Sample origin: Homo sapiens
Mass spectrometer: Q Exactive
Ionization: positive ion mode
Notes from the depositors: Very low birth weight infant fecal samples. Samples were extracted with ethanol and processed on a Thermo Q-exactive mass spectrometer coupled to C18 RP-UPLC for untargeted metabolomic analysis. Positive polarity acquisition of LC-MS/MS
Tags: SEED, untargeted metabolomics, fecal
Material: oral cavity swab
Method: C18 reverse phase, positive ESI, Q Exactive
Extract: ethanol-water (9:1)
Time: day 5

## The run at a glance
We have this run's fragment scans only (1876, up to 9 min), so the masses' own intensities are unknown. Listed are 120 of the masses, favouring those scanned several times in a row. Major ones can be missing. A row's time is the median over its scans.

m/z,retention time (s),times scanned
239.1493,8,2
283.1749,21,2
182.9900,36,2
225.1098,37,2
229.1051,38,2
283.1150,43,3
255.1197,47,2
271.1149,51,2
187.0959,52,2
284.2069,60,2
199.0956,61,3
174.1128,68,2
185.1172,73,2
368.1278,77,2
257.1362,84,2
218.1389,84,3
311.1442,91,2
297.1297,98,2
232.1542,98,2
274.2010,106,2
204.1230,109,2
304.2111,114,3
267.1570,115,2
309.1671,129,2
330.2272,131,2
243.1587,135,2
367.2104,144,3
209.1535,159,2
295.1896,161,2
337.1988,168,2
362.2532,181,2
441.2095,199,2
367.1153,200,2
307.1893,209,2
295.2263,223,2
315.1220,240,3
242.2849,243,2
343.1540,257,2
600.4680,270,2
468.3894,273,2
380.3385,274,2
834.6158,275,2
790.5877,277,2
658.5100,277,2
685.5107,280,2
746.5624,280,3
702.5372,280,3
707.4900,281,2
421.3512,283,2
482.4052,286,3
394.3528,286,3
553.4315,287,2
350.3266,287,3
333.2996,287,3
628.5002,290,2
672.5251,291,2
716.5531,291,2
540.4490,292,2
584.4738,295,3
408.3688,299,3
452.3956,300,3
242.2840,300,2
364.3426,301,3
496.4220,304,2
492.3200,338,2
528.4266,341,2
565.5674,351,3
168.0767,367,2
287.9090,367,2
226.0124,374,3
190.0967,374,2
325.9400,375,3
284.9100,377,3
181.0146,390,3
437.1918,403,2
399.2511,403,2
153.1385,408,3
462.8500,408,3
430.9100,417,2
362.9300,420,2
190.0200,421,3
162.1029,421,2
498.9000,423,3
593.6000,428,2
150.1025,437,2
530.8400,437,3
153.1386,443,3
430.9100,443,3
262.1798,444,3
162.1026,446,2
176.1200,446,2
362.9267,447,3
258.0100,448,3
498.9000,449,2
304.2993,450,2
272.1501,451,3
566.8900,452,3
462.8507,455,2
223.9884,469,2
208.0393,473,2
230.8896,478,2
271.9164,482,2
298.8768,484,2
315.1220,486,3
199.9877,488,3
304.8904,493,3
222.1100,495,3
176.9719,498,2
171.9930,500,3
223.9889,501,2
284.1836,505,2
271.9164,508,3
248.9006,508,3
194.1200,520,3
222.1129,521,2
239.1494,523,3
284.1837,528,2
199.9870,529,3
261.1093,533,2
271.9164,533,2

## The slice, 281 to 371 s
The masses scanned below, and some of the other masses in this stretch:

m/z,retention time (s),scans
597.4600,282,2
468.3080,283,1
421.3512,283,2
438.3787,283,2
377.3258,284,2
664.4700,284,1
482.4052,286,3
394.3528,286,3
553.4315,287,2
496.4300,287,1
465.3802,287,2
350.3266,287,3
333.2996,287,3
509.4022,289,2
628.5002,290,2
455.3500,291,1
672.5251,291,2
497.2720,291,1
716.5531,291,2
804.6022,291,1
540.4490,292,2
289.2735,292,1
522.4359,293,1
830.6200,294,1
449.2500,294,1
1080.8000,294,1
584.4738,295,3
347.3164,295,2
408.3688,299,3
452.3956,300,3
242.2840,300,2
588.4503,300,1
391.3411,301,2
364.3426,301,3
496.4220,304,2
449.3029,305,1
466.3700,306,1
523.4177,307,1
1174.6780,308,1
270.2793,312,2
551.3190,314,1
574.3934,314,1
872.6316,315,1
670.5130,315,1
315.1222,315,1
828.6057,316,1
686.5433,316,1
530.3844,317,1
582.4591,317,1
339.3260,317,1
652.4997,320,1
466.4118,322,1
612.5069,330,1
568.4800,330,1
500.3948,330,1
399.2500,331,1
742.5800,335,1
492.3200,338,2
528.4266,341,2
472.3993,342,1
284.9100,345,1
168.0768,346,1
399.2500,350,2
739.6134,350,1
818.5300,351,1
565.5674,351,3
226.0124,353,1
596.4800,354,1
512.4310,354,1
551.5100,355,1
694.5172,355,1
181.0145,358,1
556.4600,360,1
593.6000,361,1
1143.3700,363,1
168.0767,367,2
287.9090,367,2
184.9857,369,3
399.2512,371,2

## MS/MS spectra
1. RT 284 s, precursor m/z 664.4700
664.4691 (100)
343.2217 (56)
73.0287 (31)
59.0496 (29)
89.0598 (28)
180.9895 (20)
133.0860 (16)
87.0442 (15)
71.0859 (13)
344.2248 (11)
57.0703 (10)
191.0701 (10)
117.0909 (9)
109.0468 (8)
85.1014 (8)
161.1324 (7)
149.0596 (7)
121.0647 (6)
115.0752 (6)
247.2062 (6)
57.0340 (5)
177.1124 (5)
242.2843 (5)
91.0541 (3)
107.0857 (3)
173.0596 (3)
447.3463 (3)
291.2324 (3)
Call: Fragments with one fitting formula: 161.1324 C12H17+, 89.0598 C4H9O2+, 87.0442 C4H7O2+, 85.1014 C6H13+, 73.0287 C3H5O2+, 71.0859 C5H11+, 59.0496 C3H7O+, 57.0703 C4H9+, 57.0340 C3H5O+. Commonly read as 89.0598 (polyethylene glycol unit), though other structures fit. Formula: undetermined. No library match.

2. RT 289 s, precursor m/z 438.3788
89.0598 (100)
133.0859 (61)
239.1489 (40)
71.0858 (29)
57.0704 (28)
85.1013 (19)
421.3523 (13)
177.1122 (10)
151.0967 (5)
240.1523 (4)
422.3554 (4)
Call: Ion C23H52NO6+, likely [M+NH4]+ of C23H48O6; structure open. Estimated probability 0.90.
Peak assignments: 57.0704: C4H9+; 71.0858: C5H11+; 85.1013: C6H13+; 151.0967: C6H15O4+; 239.1489: C10H23O6+; 421.3523: C23H49O6+ loss of NH3

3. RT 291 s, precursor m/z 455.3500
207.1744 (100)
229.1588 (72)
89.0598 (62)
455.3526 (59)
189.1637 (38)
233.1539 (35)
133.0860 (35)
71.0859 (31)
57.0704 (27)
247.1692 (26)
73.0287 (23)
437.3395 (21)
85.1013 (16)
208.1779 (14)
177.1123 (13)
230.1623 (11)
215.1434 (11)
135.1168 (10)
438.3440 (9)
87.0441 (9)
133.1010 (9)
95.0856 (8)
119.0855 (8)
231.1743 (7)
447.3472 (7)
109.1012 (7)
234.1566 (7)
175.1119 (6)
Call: Ion formula probably C30H47O3+. A better scan would help confirm this. Estimated probability 0.76.
Peak assignments: 57.0704: C4H9+; 71.0859: C5H11+; 73.0287: C3H5O2+; 85.1013: C6H13+; 87.0441: C4H7O2+; 95.0856: C7H11+; 109.1012: C8H13+; 119.0855: C9H11+; 133.1010: C10H13+; 135.1168: C10H15+; 175.1119: C12H15O+; 189.1637: C14H21+; 207.1744: C14H23O+; 215.1434: C15H19O+; 229.1588: C16H21O+; 231.1743: C16H23O+; 233.1539: C15H21O2+; 247.1692: C16H23O2+; 437.3395: C30H45O2+ loss of H2O; 455.3526: C30H47O3+ (precursor)

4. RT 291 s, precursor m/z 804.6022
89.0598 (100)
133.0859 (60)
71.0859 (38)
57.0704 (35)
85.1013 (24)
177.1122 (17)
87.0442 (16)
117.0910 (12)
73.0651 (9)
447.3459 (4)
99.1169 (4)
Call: Tentatively CCCCCCCCCCCCCCOCCOCCOCCOCCOCCOCCOCCOCCOCCOCCOCCOCCOCCO or a related isomer (C40H82O14, [M+NH4]+). Estimated probability 0.52. Class: Organooxygen compounds.
Peak assignments: 57.0704: C4H9+; 71.0859: C5H11+; 73.0651: C4H9O+; 85.1013: C6H13+; 87.0442: C4H7O2+; 89.0598: C4H9O2+; 99.1169: C7H15+; 117.0910: C6H13O2+; 133.0859: C6H13O3+; 177.1122: C8H17O4+

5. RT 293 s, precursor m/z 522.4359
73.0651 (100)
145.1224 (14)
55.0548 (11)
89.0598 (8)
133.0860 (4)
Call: Ion formula probably C28H60NO7+. This ion alone may not settle the call. Estimated probability 0.86.
Peak assignments: 55.0548: C4H7+; 73.0651: C4H9O+; 145.1224: C8H17O2+

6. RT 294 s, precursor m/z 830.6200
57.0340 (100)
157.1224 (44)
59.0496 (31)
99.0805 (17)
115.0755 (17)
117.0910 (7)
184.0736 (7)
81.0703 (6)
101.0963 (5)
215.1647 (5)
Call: Ion formula probably C42H88NO14+. Estimated probability 0.56.
Peak assignments: 57.0340: C3H5O+; 59.0496: C3H7O+; 81.0703: C6H9+; 99.0805: C6H11O+; 101.0963: C6H13O+; 115.0755: C6H11O2+; 117.0910: C6H13O2+; 157.1224: C9H17O2+; 215.1647: C12H23O3+
Possible structures for C42H84O14 [M+NH4]+ (probability): C=CCOCC(C)OCC(C)OCC(C)OCC(C)OCC(C)OCC(C)OCC(C)OCC(C)OCC(C)OCC(C)OCC(C)OCC(C)OCC(C)O (in silico) (0.08); C=CCOC(C)COC(C)COC(C)COC(C)COC(C)COC(C)COC(C)COC(C)COC(C)COC(C)COC(C)COC(C)COC(C)CO (in silico) (0.05); something else (0.87)

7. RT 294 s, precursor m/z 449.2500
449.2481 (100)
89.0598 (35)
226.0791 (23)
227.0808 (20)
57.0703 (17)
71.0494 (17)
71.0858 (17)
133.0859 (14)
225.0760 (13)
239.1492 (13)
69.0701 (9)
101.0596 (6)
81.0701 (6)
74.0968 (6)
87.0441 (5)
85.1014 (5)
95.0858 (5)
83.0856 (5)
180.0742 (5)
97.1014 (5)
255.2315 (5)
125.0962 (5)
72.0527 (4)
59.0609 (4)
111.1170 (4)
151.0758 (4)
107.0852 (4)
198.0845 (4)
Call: Ion formula probably C23H38NaO7+. This ion alone may not settle the call. Estimated probability 0.61.
Peak assignments: 57.0703: C4H9+; 69.0701: C5H9+; 71.0494: C4H7O+; 71.0858: C5H11+; 81.0701: C6H9+; 83.0856: C6H11+; 85.1014: C6H13+; 87.0441: C4H7O2+; 89.0598: C4H9O2+; 95.0858: C7H11+; 97.1014: C7H13+; 101.0596: C5H9O2+; 107.0852: C8H11+; 111.1170: C8H15+; 125.0962: C8H13O+; 133.0859: C6H13O3+; 151.0758: C9H11O2+; 225.0760: C11H13O5+; 239.1492: C10H23O6+; 255.2315: C16H31O2+; 449.2481: C23H38NaO7+ (precursor)

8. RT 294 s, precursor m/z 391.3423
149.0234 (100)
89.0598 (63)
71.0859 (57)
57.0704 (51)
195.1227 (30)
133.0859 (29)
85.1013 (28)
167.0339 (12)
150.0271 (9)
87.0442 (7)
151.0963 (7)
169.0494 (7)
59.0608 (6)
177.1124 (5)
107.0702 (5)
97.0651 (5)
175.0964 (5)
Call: Ion C22H47O5+, likely [M+H]+ of C22H46O5; structure open. Estimated probability 0.98.
Peak assignments: 57.0704: C4H9+; 71.0859: C5H11+; 85.1013: C6H13+; 87.0442: C4H7O2+; 97.0651: C6H9O+; 107.0702: C4H11O3+; 151.0963: C6H15O4+; 175.0964: C8H15O4+; 195.1227: C8H19O5+
Possible structures for C22H46O5 [M+H]+ (probability): 2-[2-[2-(2-tetradecoxyethoxy)ethoxy]ethoxy]ethanol, CCCCCCCCCCCCCCOCCOCCOCCOCCO (0.46); something else (0.54)

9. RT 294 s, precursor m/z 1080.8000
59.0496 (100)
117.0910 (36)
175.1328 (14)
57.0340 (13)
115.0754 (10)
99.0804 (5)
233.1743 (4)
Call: Tentatively CC(O)COC(C)COC(C)COC(C)COC(C)COC(C)COC(C)COC(C)COC(C)COC(C)COC(C)COC(C)COC(C)COC(C)COC(C)COC(C)COC(C)COC(C)CO (C54H110O19, [M+NH4]+). Estimated probability 0.56. Class: Organooxygen compounds.
Peak assignments: 57.0340: C3H5O+; 59.0496: C3H7O+; 99.0804: C6H11O+; 115.0754: C6H11O2+; 117.0910: C6H13O2+; 175.1328: C9H19O3+; 233.1743: C12H25O4+
Possible structures for C54H110O19 [M+NH4]+ (probability): CC(O)COC(C)COC(C)COC(C)COC(C)COC(C)COC(C)COC(C)COC(C)COC(C)COC(C)COC(C)COC(C)COC(C)COC(C)COC(C)COC(C)COC(C)CO (0.56); something else (0.44)

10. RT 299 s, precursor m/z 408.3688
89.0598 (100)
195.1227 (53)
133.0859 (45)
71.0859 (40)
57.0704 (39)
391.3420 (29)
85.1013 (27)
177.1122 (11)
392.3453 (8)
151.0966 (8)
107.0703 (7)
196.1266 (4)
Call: Elutes with scan 8, and the two masses fit one molecule, C22H46O5, as [M+H]+ there and [M+NH4]+ here. Tentatively 2-[2-[2-(2-tetradecoxyethoxy)ethoxy]ethoxy]ethanol, CCCCCCCCCCCCCCOCCOCCOCCOCCO or a related isomer (C22H46O5, [M+NH4]+). Estimated probability 0.69. Class: Organooxygen compounds.
Peak assignments: 57.0704: C4H9+; 71.0859: C5H11+; 85.1013: C6H13+; 107.0703: C4H11O3+; 151.0966: C6H15O4+; 195.1227: C8H19O5+; 391.3420: C22H47O5+ loss of NH3

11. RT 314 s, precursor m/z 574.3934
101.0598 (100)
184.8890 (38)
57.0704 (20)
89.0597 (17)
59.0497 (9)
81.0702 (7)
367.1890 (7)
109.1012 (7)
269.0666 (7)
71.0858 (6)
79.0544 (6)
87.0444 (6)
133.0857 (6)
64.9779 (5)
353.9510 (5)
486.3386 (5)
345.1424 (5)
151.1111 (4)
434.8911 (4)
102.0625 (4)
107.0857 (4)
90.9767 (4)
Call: Fragments with one fitting formula: 109.1012 C8H13+, 89.0597 C4H9O2+, 87.0444 C4H7O2+, 81.0702 C6H9+, 79.0544 C6H7+, 71.0858 C5H11+, 59.0497 C3H7O+, 57.0704 C4H9+. Commonly read as 89.0597 (polyethylene glycol unit), though other structures fit. Formula: undetermined. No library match.

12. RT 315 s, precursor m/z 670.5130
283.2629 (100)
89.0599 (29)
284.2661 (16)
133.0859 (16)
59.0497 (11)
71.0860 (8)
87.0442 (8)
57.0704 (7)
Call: [M+NH4]+ of C34H68O11; probably CCCCCCCCCCCCCCCC(=O)OCCOCCOCCOCCOCCOCCOCCOCCOCCO or a near isomer. Estimated probability 0.74. Class: Fatty Acyls.
Peak assignments: 57.0704: C4H9+; 59.0497: C3H7O+; 71.0860: C5H11+; 87.0442: C4H7O2+; 89.0599: C4H9O2+; 133.0859: C6H13O3+; 283.2629: C18H35O2+

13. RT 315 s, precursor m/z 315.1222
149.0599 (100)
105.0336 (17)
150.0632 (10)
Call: Likely Diethylene glycol dibenzoate, O=C(OCCOCCOC(=O)c1ccccc1)c1ccccc1 (C18H18O5, [M+H]+). Estimated probability 0.84.
Peak assignments: 105.0336: C7H5O+ benzoyl; 149.0599: C9H9O2+ (*CCOC(=O)c1ccccc1)
Possible structures for C18H18O5 [M+H]+ (probability): Diethylene glycol dibenzoate, O=C(OCCOCCOC(=O)c1ccccc1)c1ccccc1 (0.84); something else (0.16)

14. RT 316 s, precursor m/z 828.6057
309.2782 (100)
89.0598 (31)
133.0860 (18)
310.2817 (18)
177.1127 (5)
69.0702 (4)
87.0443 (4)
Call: Tentatively CCCCCCCCC=CCCCCCCCC(=O)OCCOCCOCCOCCOCCOCCOCCOCCOCCOCCOCCOCCO or a related isomer (C42H82O14, [M+NH4]+). Estimated probability 0.69.
Peak assignments: 69.0702: C5H9+; 87.0443: C4H7O2+; 89.0598: C4H9O2+; 133.0860: C6H13O3+; 177.1127: C8H17O4+; 309.2782: C20H37O2+

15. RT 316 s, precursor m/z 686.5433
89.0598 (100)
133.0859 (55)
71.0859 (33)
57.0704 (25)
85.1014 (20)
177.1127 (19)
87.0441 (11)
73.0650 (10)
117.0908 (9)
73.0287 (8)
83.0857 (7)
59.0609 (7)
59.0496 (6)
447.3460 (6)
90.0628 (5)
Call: Tentatively CCCCCCCCCCCCCCCOCCOCCOCCOCCOCCOCCOCCOCCOCCOCCO or a related isomer (C35H72O11, [M+NH4]+). Estimated probability 0.53. Class: Organooxygen compounds.
Peak assignments: 57.0704: C4H9+; 59.0496: C3H7O+; 71.0859: C5H11+; 73.0287: C3H5O2+; 73.0650: C4H9O+; 83.0857: C6H11+; 85.1014: C6H13+; 87.0441: C4H7O2+; 89.0598: C4H9O2+; 117.0908: C6H13O2+; 133.0859: C6H13O3+; 177.1127: C8H17O4+
Possible structures for C35H72O11 [M+NH4]+ (probability): CCCCCCCCCCCCCCCOCCOCCOCCOCCOCCOCCOCCOCCOCCOCCO (0.40); something else (0.60)

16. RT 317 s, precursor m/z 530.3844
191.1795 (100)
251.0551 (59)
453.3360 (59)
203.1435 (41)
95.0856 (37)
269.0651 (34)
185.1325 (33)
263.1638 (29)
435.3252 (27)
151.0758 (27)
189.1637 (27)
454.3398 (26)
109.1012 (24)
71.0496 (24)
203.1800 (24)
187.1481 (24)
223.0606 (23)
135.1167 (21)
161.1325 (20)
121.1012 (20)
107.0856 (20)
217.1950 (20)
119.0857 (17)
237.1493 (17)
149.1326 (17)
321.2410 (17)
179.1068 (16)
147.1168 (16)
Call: Ion C32H52NO5+, likely [M+NH4]+ of C32H48O5; structure open. Estimated probability 0.75.
Peak assignments: 71.0496: C4H7O+; 95.0856: C7H11+; 107.0856: C8H11+; 109.1012: C8H13+; 119.0857: C9H11+; 121.1012: C9H13+; 135.1167: C10H15+; 147.1168: C11H15+; 149.1326: C11H17+; 151.0758: C9H11O2+; 161.1325: C12H17+; 179.1068: C11H15O2+; 185.1325: C14H17+; 187.1481: C14H19+; 189.1637: C14H21+; 191.1795: C14H23+; 203.1435: C14H19O+; 203.1800: C15H23+; 217.1950: C16H25+; 223.0606: C11H11O5+; 237.1493: C14H21O3+; 263.1638: C16H23O3+; 321.2410: C20H33O3+; 435.3252: C30H43O2+; 453.3360: C30H45O3+ loss of C2H7NO2
Possible structures for C32H48O5 [M+NH4]+ (probability): CC(=O)OC1CCC2(C)C(CCC3(C)C2CCC2C4=C(C(C)C)C(=O)CC4(C(=O)O)CCC23C)C1(C)C (0.09); CC(=O)OC1CCC2(C)C(CCC3(C)C2CC=C2C4CC5(C)C(=O)OC5C(O)C4(C)CCC23C)C1(C)C (0.03); something else (0.88)

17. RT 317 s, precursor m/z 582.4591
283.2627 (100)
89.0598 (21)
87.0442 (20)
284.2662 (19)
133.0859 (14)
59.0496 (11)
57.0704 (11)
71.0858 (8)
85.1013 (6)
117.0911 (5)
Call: [M+NH4]+ of C30H60O9; probably CCCCCCCCCCCCCCCC(=O)OCCOCCOCCOCCOCCOCCOCCO or a near isomer. Estimated probability 0.71.
Peak assignments: 57.0704: C4H9+; 59.0496: C3H7O+; 71.0858: C5H11+; 85.1013: C6H13+; 87.0442: C4H7O2+; 89.0598: C4H9O2+; 117.0911: C6H13O2+; 133.0859: C6H13O3+; 283.2627: C18H35O2+

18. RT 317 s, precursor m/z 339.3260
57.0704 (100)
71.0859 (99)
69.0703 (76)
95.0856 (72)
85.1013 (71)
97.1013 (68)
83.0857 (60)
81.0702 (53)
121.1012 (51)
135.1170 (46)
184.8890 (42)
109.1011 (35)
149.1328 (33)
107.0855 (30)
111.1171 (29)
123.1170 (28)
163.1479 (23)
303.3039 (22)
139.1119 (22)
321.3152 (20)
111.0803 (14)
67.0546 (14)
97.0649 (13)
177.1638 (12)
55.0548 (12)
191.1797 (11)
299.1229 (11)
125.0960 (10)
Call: Ion C22H43O2+, likely [M+H-H2O]+ of C22H44O3; structure open. Estimated probability 0.83. Class: Fatty Acyls.
Peak assignments: 55.0548: C4H7+; 57.0704: C4H9+; 67.0546: C5H7+; 69.0703: C5H9+; 71.0859: C5H11+; 81.0702: C6H9+; 83.0857: C6H11+; 85.1013: C6H13+; 95.0856: C7H11+; 97.0649: C6H9O+; 97.1013: C7H13+; 107.0855: C8H11+; 109.1011: C8H13+; 111.0803: C7H11O+; 111.1171: C8H15+; 121.1012: C9H13+; 123.1170: C9H15+; 125.0960: C8H13O+; 135.1170: C10H15+; 139.1119: C9H15O+; 149.1328: C11H17+; 163.1479: C12H19+; 177.1638: C13H21+; 303.3039: C22H39+ loss of 2 H2O; 321.3152: C22H41O+ loss of H2O

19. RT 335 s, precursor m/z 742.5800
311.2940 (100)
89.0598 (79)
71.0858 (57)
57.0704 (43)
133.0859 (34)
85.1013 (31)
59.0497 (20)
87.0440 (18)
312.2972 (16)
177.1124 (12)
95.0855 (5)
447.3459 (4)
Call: Fragments with one fitting formula: 89.0598 C4H9O2+, 87.0440 C4H7O2+, 85.1013 C6H13+, 71.0858 C5H11+, 59.0497 C3H7O+, 57.0704 C4H9+. Commonly read as 89.0598 (polyethylene glycol unit), though other structures fit. Tentative formulas, best first: C42H80NO9+, score 0.40. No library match.

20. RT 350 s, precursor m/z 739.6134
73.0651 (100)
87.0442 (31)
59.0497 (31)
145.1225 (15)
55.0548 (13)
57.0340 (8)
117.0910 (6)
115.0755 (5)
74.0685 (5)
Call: Fragments with one fitting formula: 87.0442 C4H7O2+, 59.0497 C3H7O+, 57.0340 C3H5O+, 55.0548 C4H7+. Tentative formulas, best first: C44H83O8+, score 0.19. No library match.

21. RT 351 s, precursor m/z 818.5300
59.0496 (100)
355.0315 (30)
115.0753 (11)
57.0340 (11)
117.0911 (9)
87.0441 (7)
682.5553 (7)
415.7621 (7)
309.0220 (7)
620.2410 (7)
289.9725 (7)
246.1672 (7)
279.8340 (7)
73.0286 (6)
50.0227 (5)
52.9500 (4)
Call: Fragments with one fitting formula: 87.0441 C4H7O2+, 73.0286 C3H5O2+, 59.0496 C3H7O+, 57.0340 C3H5O+. Formula: undetermined. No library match.

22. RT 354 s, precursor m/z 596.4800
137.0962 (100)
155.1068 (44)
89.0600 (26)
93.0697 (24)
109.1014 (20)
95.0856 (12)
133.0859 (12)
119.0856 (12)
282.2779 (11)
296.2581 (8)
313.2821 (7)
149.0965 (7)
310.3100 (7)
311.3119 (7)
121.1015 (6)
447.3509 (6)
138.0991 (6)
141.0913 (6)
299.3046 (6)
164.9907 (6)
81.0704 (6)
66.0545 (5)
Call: Fragments with one fitting formula: 121.1015 C9H13+, 119.0856 C9H11+, 109.1014 C8H13+, 95.0856 C7H11+, 93.0697 C7H9+, 89.0600 C4H9O2+, 81.0704 C6H9+. Commonly read as 89.0600 (polyethylene glycol unit), though other structures fit. Formula: undetermined. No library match.

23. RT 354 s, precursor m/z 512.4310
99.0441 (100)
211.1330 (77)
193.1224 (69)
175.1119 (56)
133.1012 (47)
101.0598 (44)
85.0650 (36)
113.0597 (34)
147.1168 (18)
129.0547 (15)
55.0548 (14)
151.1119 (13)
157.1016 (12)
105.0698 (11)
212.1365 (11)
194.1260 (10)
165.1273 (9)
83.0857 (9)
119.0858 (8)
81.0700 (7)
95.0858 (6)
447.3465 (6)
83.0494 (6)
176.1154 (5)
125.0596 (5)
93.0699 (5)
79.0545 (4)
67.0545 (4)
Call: Ion C30H58NO5+, likely [M+NH4]+ of C30H54O5; structure open. Estimated probability 0.77.
Peak assignments: 55.0548: C4H7+; 67.0545: C5H7+; 79.0545: C6H7+; 81.0700: C6H9+; 83.0494: C5H7O+; 83.0857: C6H11+; 85.0650: C5H9O+; 93.0699: C7H9+; 95.0858: C7H11+; 99.0441: C5H7O2+; 101.0598: C5H9O2+; 105.0698: C8H9+; 113.0597: C6H9O2+; 119.0858: C9H11+; 125.0596: C7H9O2+; 129.0547: C6H9O3+; 133.1012: C10H13+; 147.1168: C11H15+; 151.1119: C10H15O+; 157.1016: C12H13+; 165.1273: C11H17O+; 175.1119: C12H15O+; 193.1224: C12H17O2+; 211.1330: C12H19O3+

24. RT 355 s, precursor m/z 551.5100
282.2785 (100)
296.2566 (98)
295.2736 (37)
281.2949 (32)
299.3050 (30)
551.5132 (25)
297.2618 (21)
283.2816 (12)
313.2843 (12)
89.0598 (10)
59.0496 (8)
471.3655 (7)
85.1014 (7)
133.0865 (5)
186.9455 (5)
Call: Ion formula probably C34H67N2O3+. Estimated probability 0.84.
Peak assignments: 59.0496: C3H7O+; 85.1014: C6H13+; 281.2949: C18H37N2+; 282.2785: C18H36NO+; 295.2736: C18H35N2O+; 296.2566: C18H34NO2+; 299.3050: C18H39N2O+; 313.2843: C18H37N2O2+; 551.5132: C34H67N2O3+ (precursor)

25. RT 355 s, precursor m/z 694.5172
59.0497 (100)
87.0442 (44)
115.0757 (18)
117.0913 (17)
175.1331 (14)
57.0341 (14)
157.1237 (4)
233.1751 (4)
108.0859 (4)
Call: Tentative formulas, best first: C40H73NO6P+, score 0.58. Under C40H73NO6P+: fragments: 175.1331 C9H19O3+, 117.0913 C6H13O2+, 115.0757 C6H11O2+, 87.0442 C4H7O2+, 59.0497 C3H7O+, 57.0341 C3H5O+. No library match.

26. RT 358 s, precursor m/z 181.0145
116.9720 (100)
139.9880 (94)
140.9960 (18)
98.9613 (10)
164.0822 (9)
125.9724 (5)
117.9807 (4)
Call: Likely inorganic or metal-containing ion. Estimated probability 0.80.

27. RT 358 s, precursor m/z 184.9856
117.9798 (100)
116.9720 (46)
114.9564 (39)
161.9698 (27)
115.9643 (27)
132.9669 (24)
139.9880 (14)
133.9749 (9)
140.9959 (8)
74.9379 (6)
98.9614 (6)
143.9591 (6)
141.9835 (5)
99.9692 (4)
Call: Likely inorganic or metal-containing ion. Estimated probability 0.80.

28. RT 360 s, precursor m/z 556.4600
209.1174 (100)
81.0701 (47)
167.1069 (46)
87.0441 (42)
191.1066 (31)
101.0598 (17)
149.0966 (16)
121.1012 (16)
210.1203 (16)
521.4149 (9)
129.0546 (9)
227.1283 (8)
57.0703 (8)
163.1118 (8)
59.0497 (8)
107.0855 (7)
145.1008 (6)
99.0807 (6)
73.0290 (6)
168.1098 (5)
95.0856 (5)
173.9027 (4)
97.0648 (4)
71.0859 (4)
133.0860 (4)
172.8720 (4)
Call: Ion C32H62NO6+, likely [M+NH4]+ of C32H58O6; structure open. Estimated probability 0.82.
Peak assignments: 57.0703: C4H9+; 59.0497: C3H7O+; 71.0859: C5H11+; 73.0290: C3H5O2+; 81.0701: C6H9+; 87.0441: C4H7O2+; 95.0856: C7H11+; 97.0648: C6H9O+; 99.0807: C6H11O+; 101.0598: C5H9O2+; 107.0855: C8H11+; 121.1012: C9H13+; 129.0546: C6H9O3+; 145.1008: C11H13+; 149.0966: C10H13O+; 163.1118: C11H15O+; 167.1069: C10H15O2+; 191.1066: C12H15O2+; 209.1174: C12H17O3+; 227.1283: C12H19O4+

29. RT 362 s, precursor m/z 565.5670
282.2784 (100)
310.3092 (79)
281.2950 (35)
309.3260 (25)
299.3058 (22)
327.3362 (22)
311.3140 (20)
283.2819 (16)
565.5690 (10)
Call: [M+H]+ of C36H72N2O2; probably N-[2-(hexadecanoylamino)ethyl]octadecanamide, CCCCCCCCCCCCCCCCCC(=O)NCCNC(=O)CCCCCCCCCCCCCCC or a near isomer. Estimated probability 0.73. Class: Fatty Acyls.
Peak assignments: 281.2950: C18H37N2+; 282.2784: C18H36NO+; 299.3058: C18H39N2O+; 309.3260: C20H41N2+; 310.3092: C20H40NO+; 327.3362: C20H43N2O+; 565.5690: C36H73N2O2+ (precursor)

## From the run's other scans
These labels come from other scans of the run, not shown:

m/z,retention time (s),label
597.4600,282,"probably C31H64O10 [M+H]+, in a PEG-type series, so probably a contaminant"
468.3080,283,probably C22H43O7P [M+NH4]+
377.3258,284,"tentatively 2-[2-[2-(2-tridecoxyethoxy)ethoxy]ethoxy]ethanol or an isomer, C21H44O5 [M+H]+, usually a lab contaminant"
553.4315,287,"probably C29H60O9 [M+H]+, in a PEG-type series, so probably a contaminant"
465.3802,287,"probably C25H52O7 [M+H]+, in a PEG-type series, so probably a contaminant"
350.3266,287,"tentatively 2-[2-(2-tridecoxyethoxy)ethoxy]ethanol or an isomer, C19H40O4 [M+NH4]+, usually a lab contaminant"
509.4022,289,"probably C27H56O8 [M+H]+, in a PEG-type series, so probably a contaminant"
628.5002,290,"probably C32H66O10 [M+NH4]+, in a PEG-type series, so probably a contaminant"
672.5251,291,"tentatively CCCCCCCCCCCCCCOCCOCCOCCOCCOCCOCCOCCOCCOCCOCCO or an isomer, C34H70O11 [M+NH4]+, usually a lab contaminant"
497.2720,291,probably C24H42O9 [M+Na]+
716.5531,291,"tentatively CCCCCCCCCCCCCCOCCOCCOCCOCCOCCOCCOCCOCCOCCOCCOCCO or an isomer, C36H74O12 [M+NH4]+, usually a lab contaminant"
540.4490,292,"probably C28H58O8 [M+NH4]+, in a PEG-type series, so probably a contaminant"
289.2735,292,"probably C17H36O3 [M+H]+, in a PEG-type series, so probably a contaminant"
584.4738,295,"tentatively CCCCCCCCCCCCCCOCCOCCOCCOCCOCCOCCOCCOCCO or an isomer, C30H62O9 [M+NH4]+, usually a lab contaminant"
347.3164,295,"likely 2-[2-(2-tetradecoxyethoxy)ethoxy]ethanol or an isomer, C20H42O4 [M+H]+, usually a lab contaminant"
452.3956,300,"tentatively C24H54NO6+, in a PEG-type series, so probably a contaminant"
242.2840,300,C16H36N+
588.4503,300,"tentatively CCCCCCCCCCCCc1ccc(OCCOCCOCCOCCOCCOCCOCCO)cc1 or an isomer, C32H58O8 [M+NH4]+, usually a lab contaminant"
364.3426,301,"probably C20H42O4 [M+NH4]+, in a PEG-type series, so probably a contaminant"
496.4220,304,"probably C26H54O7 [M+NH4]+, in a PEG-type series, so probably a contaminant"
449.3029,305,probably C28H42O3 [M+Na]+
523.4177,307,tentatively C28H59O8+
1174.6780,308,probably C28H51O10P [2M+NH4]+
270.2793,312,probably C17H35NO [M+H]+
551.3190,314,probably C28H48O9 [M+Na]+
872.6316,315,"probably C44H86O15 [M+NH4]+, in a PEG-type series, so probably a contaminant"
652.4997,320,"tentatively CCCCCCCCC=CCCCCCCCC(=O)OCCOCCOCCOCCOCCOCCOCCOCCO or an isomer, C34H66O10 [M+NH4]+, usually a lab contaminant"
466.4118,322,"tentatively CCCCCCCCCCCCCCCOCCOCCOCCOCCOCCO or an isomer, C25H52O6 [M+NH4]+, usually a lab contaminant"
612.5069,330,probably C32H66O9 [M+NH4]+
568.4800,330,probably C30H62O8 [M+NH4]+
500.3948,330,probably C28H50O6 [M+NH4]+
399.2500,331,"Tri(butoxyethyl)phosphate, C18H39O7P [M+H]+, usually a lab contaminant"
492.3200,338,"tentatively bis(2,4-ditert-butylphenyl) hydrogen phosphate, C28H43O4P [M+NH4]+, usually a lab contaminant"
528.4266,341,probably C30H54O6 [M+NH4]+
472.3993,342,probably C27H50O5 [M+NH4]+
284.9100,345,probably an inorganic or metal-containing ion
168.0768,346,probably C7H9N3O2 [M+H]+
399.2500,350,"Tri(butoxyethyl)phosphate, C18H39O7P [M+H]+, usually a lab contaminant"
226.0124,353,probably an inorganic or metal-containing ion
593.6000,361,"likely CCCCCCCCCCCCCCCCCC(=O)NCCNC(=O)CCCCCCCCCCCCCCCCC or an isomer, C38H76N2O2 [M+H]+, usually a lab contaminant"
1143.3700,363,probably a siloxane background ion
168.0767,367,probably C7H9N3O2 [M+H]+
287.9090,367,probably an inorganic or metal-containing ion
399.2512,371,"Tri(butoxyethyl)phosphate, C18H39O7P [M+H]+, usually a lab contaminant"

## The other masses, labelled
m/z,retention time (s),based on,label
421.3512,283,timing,"probably [M+H]+ of the molecule that gives 438.3787 (C23H48O6), in a PEG-type series, so probably a contaminant"
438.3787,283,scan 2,"probably C23H48O6 [M+NH4]+, in a PEG-type series, so probably a contaminant"
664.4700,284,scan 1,no label
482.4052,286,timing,"probably [M+NH4]+ of the molecule that gives 465.3802 (C25H52O7), in a PEG-type series, so probably a contaminant"
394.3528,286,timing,"probably [M+NH4]+ of the molecule that gives 377.3258 (C21H44O5), usually a lab contaminant"
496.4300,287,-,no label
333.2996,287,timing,"probably [M+H]+ of the molecule that gives 350.3266 (tentatively 2-[2-(2-tridecoxyethoxy)ethoxy]ethanol or an isomer), usually a lab contaminant"
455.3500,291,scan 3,tentatively C30H47O3+
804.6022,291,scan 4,"tentatively CCCCCCCCCCCCCCOCCOCCOCCOCCOCCOCCOCCOCCOCCOCCOCCOCCOCCO or an isomer, C40H82O14 [M+NH4]+, usually a lab contaminant"
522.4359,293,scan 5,tentatively C28H60NO7+
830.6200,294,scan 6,tentatively C42H88NO14+
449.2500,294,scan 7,tentatively C23H38NaO7+
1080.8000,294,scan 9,"tentatively CC(O)COC(C)COC(C)COC(C)COC(C)COC(C)COC(C)COC(C)COC(C)COC(C)COC(C)COC(C)COC(C)COC(C)COC(C)COC(C)COC(C)COC(C)CO, C54H110O19 [M+NH4]+, usually a lab contaminant"
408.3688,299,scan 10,"tentatively 2-[2-[2-(2-tetradecoxyethoxy)ethoxy]ethoxy]ethanol or an isomer, C22H46O5 [M+NH4]+, usually a lab contaminant"
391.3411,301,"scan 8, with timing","probably [M+H]+ of the molecule that gives 408.3688 (C22H46O5), usually a lab contaminant"
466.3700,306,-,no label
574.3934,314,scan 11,no label
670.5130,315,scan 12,"likely CCCCCCCCCCCCCCCC(=O)OCCOCCOCCOCCOCCOCCOCCOCCOCCO or an isomer, C34H68O11 [M+NH4]+, usually a lab contaminant"
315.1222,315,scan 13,"likely Diethylene glycol dibenzoate, C18H18O5 [M+H]+, usually a lab contaminant"
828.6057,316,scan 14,"tentatively CCCCCCCCC=CCCCCCCCC(=O)OCCOCCOCCOCCOCCOCCOCCOCCOCCOCCOCCOCCO or an isomer, C42H82O14 [M+NH4]+, usually a lab contaminant"
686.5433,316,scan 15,"tentatively CCCCCCCCCCCCCCCOCCOCCOCCOCCOCCOCCOCCOCCOCCOCCO or an isomer, C35H72O11 [M+NH4]+, usually a lab contaminant"
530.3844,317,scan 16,probably C32H48O5 [M+NH4]+
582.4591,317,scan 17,"likely CCCCCCCCCCCCCCCC(=O)OCCOCCOCCOCCOCCOCCOCCO or an isomer, C30H60O9 [M+NH4]+, usually a lab contaminant"
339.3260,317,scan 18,probably C22H44O3 [M+H-H2O]+
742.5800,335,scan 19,no label
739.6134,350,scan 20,no label
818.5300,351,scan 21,no label
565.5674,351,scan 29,"likely N-[2-(hexadecanoylamino)ethyl]octadecanamide or an isomer, C36H72N2O2 [M+H]+, usually a lab contaminant"
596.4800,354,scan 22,no label
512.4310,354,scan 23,probably C30H54O5 [M+NH4]+
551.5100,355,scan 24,tentatively C34H67N2O3+
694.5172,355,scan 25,no label
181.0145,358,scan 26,probably an inorganic or metal-containing ion
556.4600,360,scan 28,probably C32H58O6 [M+NH4]+
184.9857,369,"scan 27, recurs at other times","probably an inorganic or metal-containing ion (perhaps background, or a peak's tail)"

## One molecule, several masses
- At 283 s, 2 masses probably come from one molecule, C23H48O6, in a PEG-type series, so probably a contaminant: 438.3787 [M+NH4]+ and 421.3512 [M+H]+.
- At 284 s, 2 masses probably come from one molecule, tentatively 2-[2-[2-(2-tridecoxyethoxy)ethoxy]ethoxy]ethanol or an isomer (C21H44O5), usually a lab contaminant: 377.3258 [M+H]+ and 394.3528 [M+NH4]+.
- At 287 s, 2 masses probably come from one molecule, C25H52O7, in a PEG-type series, so probably a contaminant: 465.3802 [M+H]+ and 482.4052 [M+NH4]+.
- At 287 s, 2 masses probably come from one molecule, tentatively 2-[2-(2-tridecoxyethoxy)ethoxy]ethanol or an isomer (C19H40O4), usually a lab contaminant: 350.3266 [M+NH4]+ and 333.2996 [M+H]+.
- At 299 s, 2 masses probably come from one molecule, tentatively 2-[2-[2-(2-tetradecoxyethoxy)ethoxy]ethoxy]ethanol or an isomer (C22H46O5), usually a lab contaminant: 408.3688 [M+NH4]+ and 391.3411 [M+H]+.